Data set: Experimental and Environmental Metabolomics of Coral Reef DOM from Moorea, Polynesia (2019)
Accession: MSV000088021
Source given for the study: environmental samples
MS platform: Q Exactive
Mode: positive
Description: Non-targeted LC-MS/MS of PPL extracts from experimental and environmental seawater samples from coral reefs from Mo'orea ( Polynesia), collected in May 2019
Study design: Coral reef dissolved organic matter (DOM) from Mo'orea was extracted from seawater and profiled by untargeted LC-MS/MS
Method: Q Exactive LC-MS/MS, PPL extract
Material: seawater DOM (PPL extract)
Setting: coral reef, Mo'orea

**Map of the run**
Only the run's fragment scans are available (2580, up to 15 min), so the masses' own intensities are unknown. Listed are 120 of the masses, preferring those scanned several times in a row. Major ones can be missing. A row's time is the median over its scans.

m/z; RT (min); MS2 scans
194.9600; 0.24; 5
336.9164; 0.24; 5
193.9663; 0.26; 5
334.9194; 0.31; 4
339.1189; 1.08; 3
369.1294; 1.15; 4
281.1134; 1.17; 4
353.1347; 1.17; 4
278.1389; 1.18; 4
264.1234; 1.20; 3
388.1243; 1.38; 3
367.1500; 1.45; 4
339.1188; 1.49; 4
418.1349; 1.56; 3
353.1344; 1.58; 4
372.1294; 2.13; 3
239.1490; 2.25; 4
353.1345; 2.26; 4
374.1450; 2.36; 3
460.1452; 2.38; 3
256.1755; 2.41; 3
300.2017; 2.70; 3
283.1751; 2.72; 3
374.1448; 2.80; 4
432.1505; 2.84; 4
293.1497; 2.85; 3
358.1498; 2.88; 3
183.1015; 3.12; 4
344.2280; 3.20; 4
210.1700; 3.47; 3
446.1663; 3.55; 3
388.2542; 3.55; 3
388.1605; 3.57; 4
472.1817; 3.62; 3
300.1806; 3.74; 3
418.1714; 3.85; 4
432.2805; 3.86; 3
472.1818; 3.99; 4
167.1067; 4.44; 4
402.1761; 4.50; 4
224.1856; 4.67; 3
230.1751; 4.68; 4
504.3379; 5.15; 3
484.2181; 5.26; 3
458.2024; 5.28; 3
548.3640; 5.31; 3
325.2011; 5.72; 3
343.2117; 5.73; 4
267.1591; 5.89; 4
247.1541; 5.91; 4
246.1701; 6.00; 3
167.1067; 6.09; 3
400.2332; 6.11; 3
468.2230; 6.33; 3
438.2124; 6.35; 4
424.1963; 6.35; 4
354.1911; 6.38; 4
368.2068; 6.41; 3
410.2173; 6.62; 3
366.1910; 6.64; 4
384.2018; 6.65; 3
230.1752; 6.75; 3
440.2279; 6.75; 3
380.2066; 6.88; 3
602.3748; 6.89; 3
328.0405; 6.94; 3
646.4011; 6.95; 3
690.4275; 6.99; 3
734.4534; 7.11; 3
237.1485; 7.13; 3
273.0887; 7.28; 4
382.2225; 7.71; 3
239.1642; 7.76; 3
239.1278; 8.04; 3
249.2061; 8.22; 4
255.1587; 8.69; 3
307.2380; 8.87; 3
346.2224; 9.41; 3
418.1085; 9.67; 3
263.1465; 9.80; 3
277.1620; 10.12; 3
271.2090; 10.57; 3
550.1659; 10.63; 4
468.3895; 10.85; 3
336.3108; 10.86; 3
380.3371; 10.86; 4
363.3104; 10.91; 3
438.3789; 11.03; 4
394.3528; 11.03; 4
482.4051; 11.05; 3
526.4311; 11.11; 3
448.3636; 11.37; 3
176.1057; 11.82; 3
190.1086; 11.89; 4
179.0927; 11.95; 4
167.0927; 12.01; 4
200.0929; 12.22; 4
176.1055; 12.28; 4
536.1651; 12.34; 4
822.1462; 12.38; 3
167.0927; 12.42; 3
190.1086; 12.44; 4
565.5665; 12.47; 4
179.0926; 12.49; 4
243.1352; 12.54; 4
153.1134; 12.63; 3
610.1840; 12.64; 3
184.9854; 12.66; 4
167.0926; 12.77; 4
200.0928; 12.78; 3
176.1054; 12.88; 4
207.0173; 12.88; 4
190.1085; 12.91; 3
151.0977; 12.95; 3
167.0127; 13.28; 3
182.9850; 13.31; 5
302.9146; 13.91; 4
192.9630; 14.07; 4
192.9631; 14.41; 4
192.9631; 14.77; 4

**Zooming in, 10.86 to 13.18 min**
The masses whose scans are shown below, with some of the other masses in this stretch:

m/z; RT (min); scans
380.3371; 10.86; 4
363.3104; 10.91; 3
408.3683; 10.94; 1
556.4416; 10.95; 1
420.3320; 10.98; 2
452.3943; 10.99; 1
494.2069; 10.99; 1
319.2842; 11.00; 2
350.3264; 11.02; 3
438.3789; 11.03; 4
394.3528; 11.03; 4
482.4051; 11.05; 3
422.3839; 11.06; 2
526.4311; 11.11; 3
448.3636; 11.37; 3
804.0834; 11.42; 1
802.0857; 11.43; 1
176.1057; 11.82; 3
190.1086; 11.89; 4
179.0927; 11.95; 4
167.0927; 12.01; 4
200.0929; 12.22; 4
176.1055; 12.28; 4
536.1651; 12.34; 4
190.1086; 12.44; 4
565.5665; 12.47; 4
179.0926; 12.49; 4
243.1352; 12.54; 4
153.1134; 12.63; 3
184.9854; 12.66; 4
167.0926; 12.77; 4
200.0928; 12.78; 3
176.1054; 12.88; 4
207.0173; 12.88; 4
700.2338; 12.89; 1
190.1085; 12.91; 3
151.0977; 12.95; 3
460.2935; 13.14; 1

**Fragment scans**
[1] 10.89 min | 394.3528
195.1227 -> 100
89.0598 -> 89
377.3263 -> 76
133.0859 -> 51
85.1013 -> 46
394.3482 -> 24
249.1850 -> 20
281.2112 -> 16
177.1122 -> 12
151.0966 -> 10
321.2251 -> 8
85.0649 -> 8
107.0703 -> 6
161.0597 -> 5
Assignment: Likely formula C21H44O5 ([M+NH4]+, ion C21H48NO5+). A better scan would help confirm this. Confidence 0.85.
Assigned peaks:
  394.3482 = C21H48NO5+ precursor
  377.3263 = C21H45O5+ (loss of NH3)
  195.1227 = C8H19O5+
  151.0966 = C6H15O4+
  107.0703 = C4H11O3+
  85.1013 = C6H13+
  85.0649 = C5H9O+

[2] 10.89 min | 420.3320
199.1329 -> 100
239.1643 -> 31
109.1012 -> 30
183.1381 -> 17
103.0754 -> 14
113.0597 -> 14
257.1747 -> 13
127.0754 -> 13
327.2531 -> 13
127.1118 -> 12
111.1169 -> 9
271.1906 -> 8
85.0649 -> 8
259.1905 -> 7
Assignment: Likely formula C22H42O6 ([M+NH4]+, ion C22H46NO6+). Confidence 0.75.
Assigned peaks:
  327.2531 = C19H35O4+
  259.1905 = C14H27O4+
  199.1329 = C11H19O3+
  183.1381 = C11H19O2+
  127.1118 = C8H15O+
  127.0754 = C7H11O2+
  113.0597 = C6H9O2+
  111.1169 = C8H15+
  109.1012 = C8H13+
  103.0754 = C5H11O2+
  85.0649 = C5H9O+

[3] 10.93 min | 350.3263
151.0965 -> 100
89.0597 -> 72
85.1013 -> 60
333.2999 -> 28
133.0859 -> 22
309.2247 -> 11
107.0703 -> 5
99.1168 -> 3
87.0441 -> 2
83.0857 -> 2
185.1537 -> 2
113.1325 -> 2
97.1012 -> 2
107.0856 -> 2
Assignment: Tentatively 2-[2-(2-tridecoxyethoxy)ethoxy]ethanol, CCCCCCCCCCCCCOCCOCCOCCO or a related isomer (C19H40O4, [M+NH4]+). Confidence 0.57. Class: Organooxygen compounds.
Assigned peaks:
  333.2999 = C19H41O4+ (loss of NH3)
  151.0965 = C6H15O4+
  107.0703 = C4H11O3+
  85.1013 = C6H13+

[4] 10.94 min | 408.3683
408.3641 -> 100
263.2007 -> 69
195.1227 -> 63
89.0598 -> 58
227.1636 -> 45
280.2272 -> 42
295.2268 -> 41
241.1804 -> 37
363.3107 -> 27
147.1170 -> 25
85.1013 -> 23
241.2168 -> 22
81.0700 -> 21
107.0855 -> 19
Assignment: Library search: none. Formula: undetermined. Precursor loses C2H7N to 363.3107. Fragments with one fitting formula: 147.1170 C11H15+, 107.0855 C8H11+, 89.0598 C4H9O2+, 85.1013 C6H13+, 81.0700 C6H9+.

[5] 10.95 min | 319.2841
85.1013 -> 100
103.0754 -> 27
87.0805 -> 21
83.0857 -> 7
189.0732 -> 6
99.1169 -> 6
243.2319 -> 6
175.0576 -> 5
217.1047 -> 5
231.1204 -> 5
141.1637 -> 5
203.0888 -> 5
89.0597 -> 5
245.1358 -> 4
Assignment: Tentatively Triethylene Glycol Monododecyl Ether, CCCCCCCCCCCCOCCOCCOCCO or a related isomer (C18H38O4, [M+H]+). Confidence 0.57. Class: Organooxygen compounds.
Assigned peaks:
  243.2319 = C15H31O2+ (loss of C3H8O2)
  141.1637 = C10H21+
  103.0754 = C5H11O2+
  99.1169 = C7H15+
  87.0805 = C5H11O+
  85.1013 = C6H13+
  83.0857 = C6H11+

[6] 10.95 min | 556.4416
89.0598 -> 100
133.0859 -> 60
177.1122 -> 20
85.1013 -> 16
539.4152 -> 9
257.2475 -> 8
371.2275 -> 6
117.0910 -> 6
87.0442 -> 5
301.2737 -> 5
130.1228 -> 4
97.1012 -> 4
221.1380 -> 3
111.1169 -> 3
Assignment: Tentatively Octaethylene glycol monododecyl ether, CCCCCCCCCCCCOCCOCCOCCOCCOCCOCCOCCOCCO or a related isomer (C28H58O9, [M+NH4]+). Confidence 0.58. Class: Organooxygen compounds.
Assigned peaks:
  539.4152 = C28H59O9+ (loss of NH3)
  371.2275 = C16H35O9+
  301.2737 = C18H37O3+
  257.2475 = C16H33O2+
  177.1122 = C8H17O4+
  133.0859 = C6H13O3+
  117.0910 = C6H13O2+
  97.1012 = C7H13+
  89.0598 = C4H9O2+
  87.0442 = C4H7O2+
  85.1013 = C6H13+

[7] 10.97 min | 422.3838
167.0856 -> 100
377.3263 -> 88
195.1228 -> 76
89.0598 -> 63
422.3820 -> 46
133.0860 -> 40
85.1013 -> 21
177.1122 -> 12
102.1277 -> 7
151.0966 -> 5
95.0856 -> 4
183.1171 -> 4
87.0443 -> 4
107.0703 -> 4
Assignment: Likely formula C23H48O5 ([M+NH4]+, ion C23H52NO5+). Confidence 0.94.
Ranked candidates for C23H48O5 [M+NH4]+:
  0.45 2-[2-[2-(2-pentadecoxyethoxy)ethoxy]ethoxy]ethanol, CCCCCCCCCCCCCCCOCCOCCOCCOCCO
  0.03 CCCCCCCCCCCC(C)CCOCCOCCOCCOCCO (in silico)
  0.52 other
Assigned peaks:
  422.3820 = C23H52NO5+ precursor
  377.3263 = C21H45O5+ (loss of C2H7N)
  195.1228 = C8H19O5+
  151.0966 = C6H15O4+
  107.0703 = C4H11O3+
  95.0856 = C7H11+
  87.0443 = C4H7O2+
  85.1013 = C6H13+

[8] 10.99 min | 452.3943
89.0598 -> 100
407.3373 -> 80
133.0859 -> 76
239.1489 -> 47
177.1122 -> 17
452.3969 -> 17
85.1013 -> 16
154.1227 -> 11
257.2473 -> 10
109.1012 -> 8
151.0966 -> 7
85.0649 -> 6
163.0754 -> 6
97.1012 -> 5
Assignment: Tentatively CCCCCCCCCCCCCCOCCOCCOCCOCCOCCO or a related isomer (C24H50O6, [M+NH4]+). Confidence 0.51. Class: Organooxygen compounds.
Ranked candidates for C24H50O6 [M+NH4]+:
  0.27 CCCCCCCCCCCCCCOCCOCCOCCOCCOCCO
  0.73 other
Assigned peaks:
  452.3969 = C24H54NO6+ precursor
  407.3373 = C22H47O6+ (loss of C2H7N)
  239.1489 = C10H23O6+
  154.1227 = C9H16NO+
  151.0966 = C6H15O4+
  109.1012 = C8H13+
  97.1012 = C7H13+
  85.1013 = C6H13+
  85.0649 = C5H9O+

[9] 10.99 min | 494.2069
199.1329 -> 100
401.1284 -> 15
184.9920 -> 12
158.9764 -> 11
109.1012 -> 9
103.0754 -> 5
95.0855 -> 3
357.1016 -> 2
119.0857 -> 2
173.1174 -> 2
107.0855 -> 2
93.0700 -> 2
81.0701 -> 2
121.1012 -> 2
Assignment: Likely formula C23H34Cl2O6 ([M+NH4]+, ion C23H38Cl2NO6+). Confidence 0.82.
Assigned peaks:
  401.1284 = C20H27Cl2O4+
  199.1329 = C11H19O3+
  184.9920 = C9H7Cl2+
  158.9764 = C7H5Cl2+
  109.1012 = C8H13+
  103.0754 = C5H11O2+

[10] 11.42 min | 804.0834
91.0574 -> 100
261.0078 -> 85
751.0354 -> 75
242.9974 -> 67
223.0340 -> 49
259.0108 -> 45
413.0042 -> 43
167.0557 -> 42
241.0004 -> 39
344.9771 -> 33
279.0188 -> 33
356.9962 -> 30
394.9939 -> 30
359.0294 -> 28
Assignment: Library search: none. Formula: undetermined.

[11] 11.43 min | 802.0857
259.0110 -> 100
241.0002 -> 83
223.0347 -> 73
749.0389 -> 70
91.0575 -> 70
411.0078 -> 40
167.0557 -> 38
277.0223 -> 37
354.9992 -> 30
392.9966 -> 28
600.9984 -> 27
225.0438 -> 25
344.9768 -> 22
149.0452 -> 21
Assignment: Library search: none. Formula: undetermined.

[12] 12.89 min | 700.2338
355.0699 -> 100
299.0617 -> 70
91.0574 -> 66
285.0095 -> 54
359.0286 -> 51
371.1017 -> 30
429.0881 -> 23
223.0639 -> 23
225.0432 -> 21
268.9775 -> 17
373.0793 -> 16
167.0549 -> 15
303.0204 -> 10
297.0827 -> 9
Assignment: Reads as siloxane background ion. Confidence 0.95.

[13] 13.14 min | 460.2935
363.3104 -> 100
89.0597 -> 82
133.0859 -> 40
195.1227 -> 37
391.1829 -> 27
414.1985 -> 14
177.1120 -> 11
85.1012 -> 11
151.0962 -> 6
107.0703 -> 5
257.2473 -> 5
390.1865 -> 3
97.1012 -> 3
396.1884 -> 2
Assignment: Likely CCCCCCCCCCCCOCCOCCOCCOCCOS(=O)(=O)O or a close isomer (C20H42O8S, [M+NH4]+). Confidence 0.75. Class: Organic sulfuric acids and derivatives.
Assigned peaks:
  363.3104 = C20H43O5+ (loss of H3NO3S)
  257.2473 = C16H33O2+
  195.1227 = C8H19O5+
  177.1120 = C8H17O4+
  151.0962 = C6H15O4+
  133.0859 = C6H13O3+
  107.0703 = C4H11O3+
  89.0597 = C4H9O2+
  85.1012 = C6H13+

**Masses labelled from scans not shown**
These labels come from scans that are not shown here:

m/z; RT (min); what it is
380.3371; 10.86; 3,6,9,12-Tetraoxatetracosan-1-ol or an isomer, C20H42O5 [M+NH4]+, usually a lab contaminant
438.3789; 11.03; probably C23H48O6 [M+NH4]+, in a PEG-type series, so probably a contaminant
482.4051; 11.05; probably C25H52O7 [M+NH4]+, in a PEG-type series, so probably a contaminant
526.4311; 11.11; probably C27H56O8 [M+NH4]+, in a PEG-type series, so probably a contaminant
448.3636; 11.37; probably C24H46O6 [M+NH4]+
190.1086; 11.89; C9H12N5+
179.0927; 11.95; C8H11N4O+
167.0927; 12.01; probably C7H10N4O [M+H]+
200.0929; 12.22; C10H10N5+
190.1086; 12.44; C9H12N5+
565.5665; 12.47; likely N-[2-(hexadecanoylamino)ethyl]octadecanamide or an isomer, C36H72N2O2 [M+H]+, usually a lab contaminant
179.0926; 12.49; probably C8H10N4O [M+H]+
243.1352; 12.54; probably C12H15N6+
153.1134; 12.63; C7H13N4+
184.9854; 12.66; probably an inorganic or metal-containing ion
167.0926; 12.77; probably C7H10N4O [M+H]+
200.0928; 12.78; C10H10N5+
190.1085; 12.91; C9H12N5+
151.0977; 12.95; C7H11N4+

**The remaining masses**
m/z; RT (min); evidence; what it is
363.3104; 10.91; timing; probably [M+H]+ of the molecule that gives 380.3371 (3,6,9,12-Tetraoxatetracosan-1-ol or an isomer), usually a lab contaminant
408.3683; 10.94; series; likely an ethoxylated polymer, one of a series 44.026 Da apart in neutral mass
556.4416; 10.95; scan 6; tentatively Octaethylene glycol monododecyl ether or an isomer, C28H58O9 [M+NH4]+, usually a lab contaminant
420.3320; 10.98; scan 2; probably C22H42O6 [M+NH4]+
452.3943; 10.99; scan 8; tentatively CCCCCCCCCCCCCCOCCOCCOCCOCCOCCO or an isomer, C24H50O6 [M+NH4]+, usually a lab contaminant
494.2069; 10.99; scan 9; probably C23H34Cl2O6 [M+NH4]+
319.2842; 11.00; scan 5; tentatively Triethylene Glycol Monododecyl Ether or an isomer, C18H38O4 [M+H]+, usually a lab contaminant
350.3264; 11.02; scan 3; tentatively 2-[2-(2-tridecoxyethoxy)ethoxy]ethanol or an isomer, C19H40O4 [M+NH4]+, usually a lab contaminant
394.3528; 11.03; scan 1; probably C21H44O5 [M+NH4]+, in a PEG-type series, so probably a contaminant
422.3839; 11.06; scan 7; probably C23H48O5 [M+NH4]+
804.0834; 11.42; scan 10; no label
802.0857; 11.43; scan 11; no label
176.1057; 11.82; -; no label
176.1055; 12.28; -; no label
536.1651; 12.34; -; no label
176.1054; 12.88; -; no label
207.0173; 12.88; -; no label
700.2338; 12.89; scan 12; probably a siloxane background ion
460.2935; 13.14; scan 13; likely CCCCCCCCCCCCOCCOCCOCCOCCOS(=O)(=O)O or an isomer, C20H42O8S [M+NH4]+, usually a lab contaminant

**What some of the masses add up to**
- At 10.86 min, 2 masses probably come from one molecule, 3,6,9,12-Tetraoxatetracosan-1-ol or an isomer (C20H42O5), usually a lab contaminant: 380.3371 [M+NH4]+ and 363.3104 [M+H]+.